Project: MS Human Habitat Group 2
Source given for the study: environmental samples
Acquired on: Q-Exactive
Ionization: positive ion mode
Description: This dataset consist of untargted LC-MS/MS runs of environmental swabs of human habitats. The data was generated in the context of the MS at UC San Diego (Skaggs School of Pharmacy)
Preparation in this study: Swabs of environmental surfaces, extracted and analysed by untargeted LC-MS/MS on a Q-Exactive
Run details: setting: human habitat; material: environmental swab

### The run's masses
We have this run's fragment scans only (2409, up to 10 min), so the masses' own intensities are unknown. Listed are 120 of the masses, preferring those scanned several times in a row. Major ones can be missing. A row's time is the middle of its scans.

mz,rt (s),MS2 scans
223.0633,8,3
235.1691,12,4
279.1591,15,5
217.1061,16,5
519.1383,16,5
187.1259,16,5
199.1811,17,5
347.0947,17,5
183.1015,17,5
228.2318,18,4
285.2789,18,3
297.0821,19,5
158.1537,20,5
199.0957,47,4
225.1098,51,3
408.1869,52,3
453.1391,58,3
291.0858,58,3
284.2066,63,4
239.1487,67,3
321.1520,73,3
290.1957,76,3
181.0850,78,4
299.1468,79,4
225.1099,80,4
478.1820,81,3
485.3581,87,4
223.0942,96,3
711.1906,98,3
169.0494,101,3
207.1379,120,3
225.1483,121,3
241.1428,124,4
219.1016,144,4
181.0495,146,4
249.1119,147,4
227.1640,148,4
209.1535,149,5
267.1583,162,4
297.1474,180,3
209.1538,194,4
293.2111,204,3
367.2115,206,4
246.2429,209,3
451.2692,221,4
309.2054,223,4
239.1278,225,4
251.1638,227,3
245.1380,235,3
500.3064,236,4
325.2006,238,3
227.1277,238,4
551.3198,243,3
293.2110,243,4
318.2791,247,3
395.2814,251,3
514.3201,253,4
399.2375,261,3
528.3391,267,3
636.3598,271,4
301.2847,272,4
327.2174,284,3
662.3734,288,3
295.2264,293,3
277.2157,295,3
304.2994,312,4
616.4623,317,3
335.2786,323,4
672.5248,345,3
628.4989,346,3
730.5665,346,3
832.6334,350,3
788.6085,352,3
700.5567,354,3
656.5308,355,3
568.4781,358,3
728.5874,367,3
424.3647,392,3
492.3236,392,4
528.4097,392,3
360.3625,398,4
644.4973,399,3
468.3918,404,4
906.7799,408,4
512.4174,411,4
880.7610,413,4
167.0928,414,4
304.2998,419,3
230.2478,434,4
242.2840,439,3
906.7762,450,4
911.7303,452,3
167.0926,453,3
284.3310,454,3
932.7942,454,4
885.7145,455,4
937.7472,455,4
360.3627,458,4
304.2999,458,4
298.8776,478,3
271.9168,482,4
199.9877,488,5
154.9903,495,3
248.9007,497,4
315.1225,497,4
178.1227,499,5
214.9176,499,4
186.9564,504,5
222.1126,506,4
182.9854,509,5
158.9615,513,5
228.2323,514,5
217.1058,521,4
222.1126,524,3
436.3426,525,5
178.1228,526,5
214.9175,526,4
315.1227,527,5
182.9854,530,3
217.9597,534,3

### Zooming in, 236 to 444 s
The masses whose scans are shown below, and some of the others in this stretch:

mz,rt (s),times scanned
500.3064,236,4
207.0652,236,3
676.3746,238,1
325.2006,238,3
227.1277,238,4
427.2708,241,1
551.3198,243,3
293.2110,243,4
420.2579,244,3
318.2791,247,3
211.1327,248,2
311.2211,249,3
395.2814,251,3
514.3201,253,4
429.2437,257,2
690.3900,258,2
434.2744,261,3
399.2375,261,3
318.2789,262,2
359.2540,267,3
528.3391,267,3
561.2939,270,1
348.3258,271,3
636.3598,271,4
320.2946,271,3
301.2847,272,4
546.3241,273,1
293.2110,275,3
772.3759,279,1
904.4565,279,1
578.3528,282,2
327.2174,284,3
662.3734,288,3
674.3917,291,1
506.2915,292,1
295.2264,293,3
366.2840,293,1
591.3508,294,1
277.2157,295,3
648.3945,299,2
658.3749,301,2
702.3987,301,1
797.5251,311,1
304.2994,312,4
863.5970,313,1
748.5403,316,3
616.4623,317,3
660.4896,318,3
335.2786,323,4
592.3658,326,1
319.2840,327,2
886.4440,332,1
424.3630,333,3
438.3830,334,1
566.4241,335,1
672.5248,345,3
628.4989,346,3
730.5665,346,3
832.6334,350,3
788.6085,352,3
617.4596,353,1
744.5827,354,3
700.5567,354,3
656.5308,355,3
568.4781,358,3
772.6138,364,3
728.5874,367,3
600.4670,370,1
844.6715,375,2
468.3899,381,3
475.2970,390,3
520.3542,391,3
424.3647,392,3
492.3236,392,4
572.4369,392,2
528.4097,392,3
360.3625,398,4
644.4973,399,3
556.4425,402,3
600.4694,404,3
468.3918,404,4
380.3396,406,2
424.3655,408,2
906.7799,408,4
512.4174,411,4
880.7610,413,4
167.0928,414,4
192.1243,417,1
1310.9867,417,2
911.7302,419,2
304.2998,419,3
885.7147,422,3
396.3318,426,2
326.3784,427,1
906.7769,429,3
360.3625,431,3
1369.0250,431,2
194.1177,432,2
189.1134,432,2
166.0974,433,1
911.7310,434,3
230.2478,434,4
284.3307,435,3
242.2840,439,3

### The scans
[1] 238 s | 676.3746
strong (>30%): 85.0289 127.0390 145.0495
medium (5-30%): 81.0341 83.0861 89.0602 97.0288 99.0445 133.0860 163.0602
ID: Ion formula probably C29H58NO16+.
Fragment ions: m/z 163.0602 C6H11O5+ | m/z 145.0495 C6H9O4+ | m/z 127.0390 C6H7O3+ | m/z 99.0445 C5H7O2+ | m/z 97.0288 C5H5O2+ | m/z 89.0602 C4H9O2+ | m/z 85.0289 C4H5O2+ | m/z 83.0861 C6H11+ | m/z 81.0341 C5H5O+

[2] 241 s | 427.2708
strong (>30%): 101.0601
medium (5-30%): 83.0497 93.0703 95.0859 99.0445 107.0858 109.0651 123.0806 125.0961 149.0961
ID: Formula candidates: C24H35N4O3+ 0.24. Small ions: 149.0961 C10H13O+, 125.0961 C8H13O+, 123.0806 C8H11O+, 109.0651 C7H9O+, 107.0858 C8H11+, 101.0601 C5H9O2+, 99.0445 C5H7O2+, 95.0859 C7H11+, 93.0703 C7H9+, 83.0497 C5H7O+.

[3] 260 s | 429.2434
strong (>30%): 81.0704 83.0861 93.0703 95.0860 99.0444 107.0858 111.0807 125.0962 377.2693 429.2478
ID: Formula candidates: C26H34FO4+ 0.22; C17H37N2O10+ 0.10. Small ions: 125.0962 C8H13O+, 111.0807 C7H11O+, 107.0858 C8H11+, 99.0444 C5H7O2+, 95.0860 C7H11+, 93.0703 C7H9+, 83.0861 C6H11+, 81.0704 C6H9+.

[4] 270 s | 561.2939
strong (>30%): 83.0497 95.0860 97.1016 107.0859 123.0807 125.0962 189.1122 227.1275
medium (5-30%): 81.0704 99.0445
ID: Small ions: 125.0962 C8H13O+, 123.0807 C8H11O+, 107.0859 C8H11+, 99.0445 C5H7O2+, 97.1016 C7H13+, 95.0860 C7H11+, 83.0497 C5H7O+, 81.0704 C6H9+.

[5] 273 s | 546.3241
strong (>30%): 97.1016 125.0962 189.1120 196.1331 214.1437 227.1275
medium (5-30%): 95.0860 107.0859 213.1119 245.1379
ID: Formula candidates: C31H48NO5S+ 0.67; C25H49NNaO10+ 0.17. Assuming C31H48NO5S+: assigned ions: 245.1379 C12H21O5+, 227.1275 C12H19O4+, 214.1437 C11H20NO3+, 213.1119 C11H17O4+, 196.1331 C11H18NO2+, 189.1120 C9H17O4+, 125.0962 C8H13O+, 107.0859 C8H11+, 97.1016 C7H13+, 95.0860 C7H11+.

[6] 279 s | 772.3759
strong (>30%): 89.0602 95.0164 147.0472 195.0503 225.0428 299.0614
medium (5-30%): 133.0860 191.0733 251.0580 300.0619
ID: Small ions: 89.0602 C4H9O2+. Often a marker: 89.0602 (polyethylene glycol unit); isomers are possible.

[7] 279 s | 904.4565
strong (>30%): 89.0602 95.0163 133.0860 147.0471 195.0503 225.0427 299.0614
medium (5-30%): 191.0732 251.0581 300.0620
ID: Small ions: 89.0602 C4H9O2+. Often a marker: 89.0602 (polyethylene glycol unit); isomers are possible.

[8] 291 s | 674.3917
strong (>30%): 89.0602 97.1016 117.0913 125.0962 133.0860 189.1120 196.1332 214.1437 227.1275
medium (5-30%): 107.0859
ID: Formula candidates: C37H56NO10+ 0.14. Small ions: 125.0962 C8H13O+, 117.0913 C6H13O2+, 107.0859 C8H11+, 97.1016 C7H13+, 89.0602 C4H9O2+. Often a marker: 89.0602 (polyethylene glycol unit); isomers are possible.

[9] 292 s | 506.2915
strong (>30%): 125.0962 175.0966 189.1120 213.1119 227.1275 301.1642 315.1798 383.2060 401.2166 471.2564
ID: Neutral losses: H2O + NH3 to 471.2564. Small ions: 125.0962 C8H13O+.

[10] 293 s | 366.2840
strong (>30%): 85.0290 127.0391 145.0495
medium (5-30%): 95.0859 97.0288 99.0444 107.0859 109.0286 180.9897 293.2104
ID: Tentatively Lauryl glucoside, CCCCCCCCCCCCOC1OC(CO)C(O)C(O)C1O or a related isomer (C18H36O6, [M+NH4]+).
Candidates for C18H36O6 [M+NH4]+, with the chance of each: Lauryl glucoside, CCCCCCCCCCCCOC1OC(CO)C(O)C(O)C1O, p=0.34 | 2-dodecan-2-yloxy-6-(hydroxymethyl)oxane-3,4,5-triol, CCCCCCCCCCC(C)OC1OC(CO)C(O)C(O)C1O, p=0.04 | none of these, p=0.62
Fragment ions: m/z 145.0495 C6H9O4+ | m/z 127.0391 C6H7O3+ | m/z 109.0286 C6H5O2+ | m/z 107.0859 C8H11+ | m/z 99.0444 C5H7O2+ | m/z 97.0288 C5H5O2+ | m/z 95.0859 C7H11+ | m/z 85.0290 C4H5O2+

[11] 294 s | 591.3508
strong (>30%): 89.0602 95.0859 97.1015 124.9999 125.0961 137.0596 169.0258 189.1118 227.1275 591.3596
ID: C26H56O12P+; most likely C26H55O12P as [M+H]+. No structure assigned. This scan alone may not settle the call.
Candidates for C26H55O12P [M+H]+, with the chance of each: CCCCCCCCCCOCCOCCOCCOCCOCCOCCOCCOCCOP(=O)(O)O (in silico), p=0.13 | none of these, p=0.87
Fragment ions: m/z 227.1275 C12H19O4+ | m/z 189.1118 C9H17O4+ | m/z 169.0258 C4H10O5P+ | m/z 137.0596 C8H9O2+ | m/z 125.0961 C8H13O+ | m/z 124.9999 C2H6O4P+ | m/z 97.1015 C7H13+ | m/z 95.0859 C7H11+ | m/z 89.0602 C4H9O2+

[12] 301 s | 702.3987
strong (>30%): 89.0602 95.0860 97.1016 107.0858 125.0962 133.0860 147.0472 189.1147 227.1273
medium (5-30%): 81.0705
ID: Small ions: 125.0962 C8H13O+, 107.0858 C8H11+, 97.1016 C7H13+, 95.0860 C7H11+, 89.0602 C4H9O2+, 81.0705 C6H9+. Often a marker: 89.0602 (polyethylene glycol unit); isomers are possible.

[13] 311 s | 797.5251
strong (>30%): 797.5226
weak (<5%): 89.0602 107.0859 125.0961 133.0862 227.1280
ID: Tentatively CCCCCCCCCCOCCOCCOCCOCCOCCOCCOCCOCCOCCOCCOCCOCCOCCOCCO or a related isomer (C38H78O15, [M+Na]+). This ion alone may not settle the call.
Fragment ions: m/z 797.5226 precursor | m/z 227.1280 C12H19O4+ | m/z 125.0961 C8H13O+ | m/z 107.0859 C8H11+ | m/z 89.0602 C4H9O2+

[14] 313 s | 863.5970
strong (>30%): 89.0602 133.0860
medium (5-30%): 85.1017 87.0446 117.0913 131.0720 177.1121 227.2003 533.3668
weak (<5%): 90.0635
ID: Small ions: 117.0913 C6H13O2+, 89.0602 C4H9O2+, 87.0446 C4H7O2+, 85.1017 C6H13+. Often a marker: 89.0602 (polyethylene glycol unit); isomers are possible.

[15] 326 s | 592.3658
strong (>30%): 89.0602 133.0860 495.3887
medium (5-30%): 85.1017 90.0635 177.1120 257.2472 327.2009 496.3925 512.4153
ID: Small ions: 89.0602 C4H9O2+, 85.1017 C6H13+. Often a marker: 89.0602 (polyethylene glycol unit); isomers are possible.

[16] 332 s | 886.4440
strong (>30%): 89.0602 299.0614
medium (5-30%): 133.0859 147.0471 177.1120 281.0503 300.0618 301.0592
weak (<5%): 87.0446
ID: Reads as siloxane background ion.

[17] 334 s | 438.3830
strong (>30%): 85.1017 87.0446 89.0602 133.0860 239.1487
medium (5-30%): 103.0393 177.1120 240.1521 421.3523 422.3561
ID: Small ions: 103.0393 C4H7O3+, 89.0602 C4H9O2+, 87.0446 C4H7O2+, 85.1017 C6H13+. Often a marker: 89.0602 (polyethylene glycol unit); isomers are possible.

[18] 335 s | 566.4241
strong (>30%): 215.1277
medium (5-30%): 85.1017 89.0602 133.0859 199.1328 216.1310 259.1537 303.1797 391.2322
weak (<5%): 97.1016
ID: Formula candidates: C29H60NO9+ 0.08. Small ions: 89.0602 C4H9O2+, 85.1017 C6H13+.

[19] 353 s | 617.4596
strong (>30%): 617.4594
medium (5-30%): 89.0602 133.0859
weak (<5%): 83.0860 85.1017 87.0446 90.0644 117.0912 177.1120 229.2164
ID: C32H66NaO9+; most likely C32H66O9 as [M+Na]+. No structure assigned. This ion alone may not settle the call.
Fragment ions: m/z 617.4594 precursor | m/z 229.2164 C14H29O2+ | m/z 117.0912 C6H13O2+ | m/z 87.0446 C4H7O2+ | m/z 85.1017 C6H13+ | m/z 83.0860 C6H11+

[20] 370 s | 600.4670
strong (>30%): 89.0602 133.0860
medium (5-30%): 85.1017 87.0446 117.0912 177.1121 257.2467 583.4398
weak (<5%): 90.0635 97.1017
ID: Tentatively CCCCCCCCCCOCC(C)OCC(C)OCCOCCOCCOCCOCCOCCOCCO or a related isomer (C30H62O10, [M+NH4]+). Class: Organooxygen compounds.
Fragment ions: m/z 583.4398 C30H63O10+ (NH3 lost) | m/z 257.2467 C16H33O2+ | m/z 177.1121 C8H17O4+ | m/z 117.0912 C6H13O2+ | m/z 97.1017 C7H13+ | m/z 89.0602 C4H9O2+ | m/z 87.0446 C4H7O2+ | m/z 85.1017 C6H13+

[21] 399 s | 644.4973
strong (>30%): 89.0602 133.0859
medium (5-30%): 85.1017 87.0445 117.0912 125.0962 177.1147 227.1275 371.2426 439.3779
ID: Composition C32H70NO11+; not identified further. This scan alone may not settle the call.
Fragment ions: m/z 227.1275 C12H19O4+ | m/z 177.1147 C11H15NO+• | m/z 125.0962 C8H13O+ | m/z 117.0912 C6H13O2+ | m/z 89.0602 C4H9O2+ | m/z 87.0445 C4H7O2+ | m/z 85.1017 C6H13+

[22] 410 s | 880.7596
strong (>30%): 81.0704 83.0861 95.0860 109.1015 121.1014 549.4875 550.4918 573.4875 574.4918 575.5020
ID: C53H102NO8+; most likely C53H98O8 as [M+NH4]+. No structure assigned.
Fragment ions: m/z 575.5020 C37H67O4+ | m/z 549.4875 C35H65O4+ | m/z 121.1014 C9H13+ | m/z 109.1015 C8H13+ | m/z 95.0860 C7H11+ | m/z 83.0861 C6H11+ | m/z 81.0704 C6H9+

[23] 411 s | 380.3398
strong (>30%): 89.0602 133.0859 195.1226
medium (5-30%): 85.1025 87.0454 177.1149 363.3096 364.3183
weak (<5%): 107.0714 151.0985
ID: Small ions: 89.0602 C4H9O2+. Often a marker: 89.0602 (polyethylene glycol unit); isomers are possible.

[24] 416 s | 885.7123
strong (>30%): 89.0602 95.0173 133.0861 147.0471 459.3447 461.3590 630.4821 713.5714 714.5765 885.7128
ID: Ion formula probably C53H98NaO8+. This ion alone may not settle the call.

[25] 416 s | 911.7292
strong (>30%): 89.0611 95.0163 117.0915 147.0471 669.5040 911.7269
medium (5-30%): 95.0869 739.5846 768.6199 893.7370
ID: Ion formula probably C55H100NaO8+. This ion alone may not settle the call.

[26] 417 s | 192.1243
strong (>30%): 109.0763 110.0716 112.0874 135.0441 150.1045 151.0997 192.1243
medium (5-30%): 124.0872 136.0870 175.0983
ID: Composition C9H14N5+; not identified further. This scan alone may not settle the call.

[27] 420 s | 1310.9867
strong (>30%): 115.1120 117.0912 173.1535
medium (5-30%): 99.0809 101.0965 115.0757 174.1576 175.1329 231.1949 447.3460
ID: Small ions: 117.0912 C6H13O2+, 115.1120 C7H15O+, 115.0757 C6H11O2+, 101.0965 C6H13O+, 99.0809 C6H11O+.

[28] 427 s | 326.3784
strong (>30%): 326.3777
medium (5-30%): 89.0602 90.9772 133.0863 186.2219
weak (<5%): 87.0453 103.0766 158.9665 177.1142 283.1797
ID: Ion formula probably C22H48N+.

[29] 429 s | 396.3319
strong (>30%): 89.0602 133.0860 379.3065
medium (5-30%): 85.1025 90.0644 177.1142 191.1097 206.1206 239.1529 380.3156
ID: C20H46NO6+; most likely C20H42O6 as [M+NH4]+. No structure assigned. This scan alone may not settle the call.
Candidates for C20H42O6 [M+NH4]+, with the chance of each: 2-[2-[2-[2-(2-decoxyethoxy)ethoxy]ethoxy]ethoxy]ethanol, CCCCCCCCCCOCCOCCOCCOCCOCCO, p=0.40 | CCCCCCC(C)CCOCCOCCOCCOCCOCCO, p=0.07 | CCC(C)CCCCCCOCCOCCOCCOCCOCCO, p=0.06 | CC(C)CCCC(C)CCOCCOCCOCCOCCOCCO, p=0.04 | CC(C)CCCCCCCOCCOCCOCCOCCOCCO, p=0.03 | none of these, p=0.40
Fragment ions: m/z 379.3065 C20H43O6+ (NH3 lost) | m/z 89.0602 C4H9O2+

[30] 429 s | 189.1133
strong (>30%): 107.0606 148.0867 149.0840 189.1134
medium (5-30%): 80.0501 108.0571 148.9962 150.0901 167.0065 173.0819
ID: Ion formula probably C10H13N4+.
Fragment ions: m/z 189.1134 precursor | m/z 173.0819 C9H9N4+ (CH4 lost) | m/z 148.0867 C8H10N3+ (C2H3N lost) | m/z 107.0606 C6H7N2+ (C4H6N2 lost) | m/z 80.0501 C5H6N+ (C5H7N3 lost)

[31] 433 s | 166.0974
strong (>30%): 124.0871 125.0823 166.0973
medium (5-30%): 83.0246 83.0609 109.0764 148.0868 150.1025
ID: C8H12N3O+; most likely C8H11N3O as [M+H]+. No structure assigned.
Candidates for C8H11N3O [M+H]+, with the chance of each: N-(2,5-dimethylpyrimidin-4-yl)acetamide, CC(=O)Nc1nc(C)ncc1C (in silico), p=0.09 | CC(=O)Nc1cnc(C)nc1C (in silico), p=0.04 | CC(=O)Nc1nc(C)cnc1C (in silico), p=0.04 | none of these, p=0.83
Fragment ions: m/z 166.0973 precursor | m/z 148.0868 C8H10N3+ (H2O lost) | m/z 124.0871 C6H10N3+ (C2H2O lost) | m/z 109.0764 C6H9N2+ (C2H3NO lost) | m/z 83.0609 C4H7N2+ (C4H5NO lost) | m/z 83.0246 C3H3N2O+ (C5H9N lost)

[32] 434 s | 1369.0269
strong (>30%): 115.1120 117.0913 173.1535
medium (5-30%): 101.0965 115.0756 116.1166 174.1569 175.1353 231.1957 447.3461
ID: Small ions: 117.0913 C6H13O2+, 115.1120 C7H15O+, 115.0756 C6H11O2+, 101.0965 C6H13O+.

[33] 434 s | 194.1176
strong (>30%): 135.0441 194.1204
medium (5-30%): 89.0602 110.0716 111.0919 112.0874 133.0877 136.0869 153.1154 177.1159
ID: Neutral losses: C3H9N to 135.0441. Small ions: 136.0869 C7H10N3+, 89.0602 C4H9O2+. Often a marker: 89.0602 (polyethylene glycol unit); isomers are possible.

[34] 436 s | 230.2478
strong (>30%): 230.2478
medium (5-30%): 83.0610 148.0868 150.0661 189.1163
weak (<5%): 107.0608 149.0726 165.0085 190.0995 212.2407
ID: Ion formula probably C14H32NO+. This scan alone may not settle the call.

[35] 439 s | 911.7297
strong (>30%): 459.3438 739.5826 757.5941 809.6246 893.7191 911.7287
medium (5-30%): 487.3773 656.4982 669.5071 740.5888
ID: Ion formula probably C55H100NaO8+.
Fragment ions: m/z 911.7287 precursor | m/z 893.7191 C55H98NaO7+ (H2O lost) | m/z 809.6246 C49H86NaO7+ (C6H14O lost) | m/z 757.5941 C45H82NaO7+ (C10H18O lost) | m/z 739.5826 C45H80NaO6+ (C10H20O2 lost) | m/z 669.5071 C40H70NaO6+ | m/z 656.4982 C39H69NaO6+• | m/z 459.3438 C27H48NaO4+

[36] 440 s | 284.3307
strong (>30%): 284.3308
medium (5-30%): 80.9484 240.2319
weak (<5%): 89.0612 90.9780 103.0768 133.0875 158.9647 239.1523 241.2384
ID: Ion formula probably C19H42N+. The call may need more than this one scan.

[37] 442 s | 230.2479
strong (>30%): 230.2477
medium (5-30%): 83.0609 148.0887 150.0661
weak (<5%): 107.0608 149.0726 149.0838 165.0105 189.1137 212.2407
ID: Ion formula probably C14H32NO+. This scan alone may not settle the call.

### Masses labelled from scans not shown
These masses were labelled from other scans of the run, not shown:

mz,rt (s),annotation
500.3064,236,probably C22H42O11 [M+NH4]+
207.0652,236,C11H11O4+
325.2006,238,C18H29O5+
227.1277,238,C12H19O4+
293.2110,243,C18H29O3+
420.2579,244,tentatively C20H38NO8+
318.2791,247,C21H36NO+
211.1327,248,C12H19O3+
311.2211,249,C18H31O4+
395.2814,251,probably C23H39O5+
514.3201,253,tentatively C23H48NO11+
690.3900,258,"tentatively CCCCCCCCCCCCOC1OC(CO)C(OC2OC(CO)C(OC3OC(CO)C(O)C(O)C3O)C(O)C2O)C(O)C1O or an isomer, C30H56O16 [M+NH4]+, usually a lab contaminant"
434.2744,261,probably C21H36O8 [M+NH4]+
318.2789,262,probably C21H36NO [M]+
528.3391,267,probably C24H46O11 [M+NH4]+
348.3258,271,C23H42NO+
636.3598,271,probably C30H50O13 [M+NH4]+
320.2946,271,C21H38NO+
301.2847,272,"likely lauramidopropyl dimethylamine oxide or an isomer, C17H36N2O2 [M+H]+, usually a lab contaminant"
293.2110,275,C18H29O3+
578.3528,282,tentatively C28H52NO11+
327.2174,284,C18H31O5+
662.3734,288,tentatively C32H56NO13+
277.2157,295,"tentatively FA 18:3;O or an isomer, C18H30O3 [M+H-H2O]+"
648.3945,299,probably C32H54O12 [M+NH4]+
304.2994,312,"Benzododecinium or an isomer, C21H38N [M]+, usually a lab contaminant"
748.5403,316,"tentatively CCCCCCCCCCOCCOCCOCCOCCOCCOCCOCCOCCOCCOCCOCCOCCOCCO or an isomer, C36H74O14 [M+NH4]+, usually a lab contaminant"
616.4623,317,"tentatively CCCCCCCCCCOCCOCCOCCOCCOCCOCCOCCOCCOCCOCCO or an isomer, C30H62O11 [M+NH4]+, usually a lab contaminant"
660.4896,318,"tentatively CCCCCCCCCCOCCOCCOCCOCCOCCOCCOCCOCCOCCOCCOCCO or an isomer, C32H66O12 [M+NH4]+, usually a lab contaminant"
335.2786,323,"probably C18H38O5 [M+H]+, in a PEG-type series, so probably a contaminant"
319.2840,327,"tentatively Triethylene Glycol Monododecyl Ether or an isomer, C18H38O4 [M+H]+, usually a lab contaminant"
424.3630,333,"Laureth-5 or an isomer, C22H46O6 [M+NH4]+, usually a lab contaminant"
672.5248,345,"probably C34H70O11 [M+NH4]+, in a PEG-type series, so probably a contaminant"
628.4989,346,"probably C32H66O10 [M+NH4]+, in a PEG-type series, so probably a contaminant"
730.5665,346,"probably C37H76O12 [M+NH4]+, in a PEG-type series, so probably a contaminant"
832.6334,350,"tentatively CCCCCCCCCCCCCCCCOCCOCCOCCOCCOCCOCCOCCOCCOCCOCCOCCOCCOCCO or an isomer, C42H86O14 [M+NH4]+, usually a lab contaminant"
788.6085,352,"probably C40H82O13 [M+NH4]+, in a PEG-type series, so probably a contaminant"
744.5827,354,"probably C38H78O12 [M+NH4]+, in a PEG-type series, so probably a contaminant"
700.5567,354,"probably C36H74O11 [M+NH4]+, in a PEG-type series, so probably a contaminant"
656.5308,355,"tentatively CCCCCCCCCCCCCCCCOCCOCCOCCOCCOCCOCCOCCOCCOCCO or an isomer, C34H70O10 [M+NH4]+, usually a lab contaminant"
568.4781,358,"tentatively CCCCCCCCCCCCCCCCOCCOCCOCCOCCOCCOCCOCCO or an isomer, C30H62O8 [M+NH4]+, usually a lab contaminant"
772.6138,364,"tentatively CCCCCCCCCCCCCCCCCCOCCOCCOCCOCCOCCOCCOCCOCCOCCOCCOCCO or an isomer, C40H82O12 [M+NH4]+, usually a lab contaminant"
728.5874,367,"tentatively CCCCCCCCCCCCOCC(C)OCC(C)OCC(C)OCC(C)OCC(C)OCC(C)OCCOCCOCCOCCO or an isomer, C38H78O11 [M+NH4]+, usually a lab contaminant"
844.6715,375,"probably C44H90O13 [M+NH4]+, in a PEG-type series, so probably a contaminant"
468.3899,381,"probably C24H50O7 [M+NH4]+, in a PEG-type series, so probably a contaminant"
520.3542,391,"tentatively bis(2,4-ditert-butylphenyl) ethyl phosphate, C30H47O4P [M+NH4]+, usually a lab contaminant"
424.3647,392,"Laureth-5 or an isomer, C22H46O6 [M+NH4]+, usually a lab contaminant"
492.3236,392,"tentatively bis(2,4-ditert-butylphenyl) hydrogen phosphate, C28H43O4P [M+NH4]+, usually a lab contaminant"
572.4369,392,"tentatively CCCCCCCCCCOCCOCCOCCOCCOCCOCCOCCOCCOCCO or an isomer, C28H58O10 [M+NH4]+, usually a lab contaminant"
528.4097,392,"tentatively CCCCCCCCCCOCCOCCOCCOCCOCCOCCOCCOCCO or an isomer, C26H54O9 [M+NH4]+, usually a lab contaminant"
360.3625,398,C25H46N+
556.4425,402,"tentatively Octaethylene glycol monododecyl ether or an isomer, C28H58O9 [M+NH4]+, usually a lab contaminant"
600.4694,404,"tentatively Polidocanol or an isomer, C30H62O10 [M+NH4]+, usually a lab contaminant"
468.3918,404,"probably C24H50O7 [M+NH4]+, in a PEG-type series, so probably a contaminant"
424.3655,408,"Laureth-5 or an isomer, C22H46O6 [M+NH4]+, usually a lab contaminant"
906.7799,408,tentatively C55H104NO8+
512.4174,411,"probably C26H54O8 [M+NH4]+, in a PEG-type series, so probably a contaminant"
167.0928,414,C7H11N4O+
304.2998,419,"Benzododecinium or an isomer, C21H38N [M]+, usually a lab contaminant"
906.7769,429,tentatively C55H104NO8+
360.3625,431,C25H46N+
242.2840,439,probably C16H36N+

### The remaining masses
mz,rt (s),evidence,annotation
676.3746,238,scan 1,tentatively C29H58NO16+
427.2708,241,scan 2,unknown
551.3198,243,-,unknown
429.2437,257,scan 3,unknown
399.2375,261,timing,probably [M+H-H2O]+ of the molecule that gives 434.2744 (C21H36O8)
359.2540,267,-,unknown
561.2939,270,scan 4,unknown
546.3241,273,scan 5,unknown
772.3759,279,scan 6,unknown
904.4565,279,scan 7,unknown
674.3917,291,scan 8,unknown
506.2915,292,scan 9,unknown
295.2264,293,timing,probably [M+H]+ of the molecule that gives 277.2157 (tentatively FA 18:3;O or an isomer)
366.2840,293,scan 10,"tentatively Lauryl glucoside or an isomer, C18H36O6 [M+NH4]+, usually a lab contaminant"
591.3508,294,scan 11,probably C26H55O12P [M+H]+
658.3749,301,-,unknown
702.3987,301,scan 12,unknown
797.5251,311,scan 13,"tentatively CCCCCCCCCCOCCOCCOCCOCCOCCOCCOCCOCCOCCOCCOCCOCCOCCOCCO or an isomer, C38H78O15 [M+Na]+, usually a lab contaminant"
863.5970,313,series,"likely an ethoxylated polymer, one of a series 44.026 Da apart in neutral mass"
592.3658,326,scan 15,unknown
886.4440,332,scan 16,probably a siloxane background ion
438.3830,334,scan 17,unknown
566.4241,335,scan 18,unknown
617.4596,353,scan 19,probably C32H66O9 [M+Na]+
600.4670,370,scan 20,"tentatively CCCCCCCCCCOCC(C)OCC(C)OCCOCCOCCOCCOCCOCCOCCO or an isomer, C30H62O10 [M+NH4]+, usually a lab contaminant"
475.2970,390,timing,"probably [M+H]+ of the molecule that gives 492.3236 (C28H43O4P), usually a lab contaminant"
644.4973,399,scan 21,"probably C32H70NO11+, in a PEG-type series, so probably a contaminant"
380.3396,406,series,"likely an ethoxylated polymer, one of a series 44.026 Da apart in neutral mass"
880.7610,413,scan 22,probably C53H98O8 [M+NH4]+
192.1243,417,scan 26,probably C9H14N5+
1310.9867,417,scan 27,unknown
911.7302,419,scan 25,tentatively C55H100NaO8+
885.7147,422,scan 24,tentatively C53H98NaO8+
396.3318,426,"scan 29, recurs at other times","probably C20H42O6 [M+NH4]+ (perhaps background, or a peak's tail)"
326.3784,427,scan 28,tentatively C22H48N+
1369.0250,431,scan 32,unknown
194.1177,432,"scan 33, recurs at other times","unknown (perhaps background, or a peak's tail)"
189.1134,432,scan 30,tentatively C10H13N4+
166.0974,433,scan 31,probably C8H11N3O [M+H]+
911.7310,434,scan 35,tentatively C55H100NaO8+
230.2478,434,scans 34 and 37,tentatively C14H32NO+
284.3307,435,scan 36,tentatively C19H42N+

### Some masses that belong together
- At 261 s, 2 masses probably come from one molecule, C21H36O8: 434.2744 [M+NH4]+ and 399.2375 [M+H-H2O]+.
- At 295 s, 2 masses probably come from one molecule, tentatively FA 18:3;O or an isomer (C18H30O3): 277.2157 [M+H-H2O]+ and 295.2264 [M+H]+.
- At 392 s, 2 masses probably come from one molecule, tentatively bis(2,4-ditert-butylphenyl) hydrogen phosphate (C28H43O4P), usually a lab contaminant: 492.3236 [M+NH4]+ and 475.2970 [M+H]+.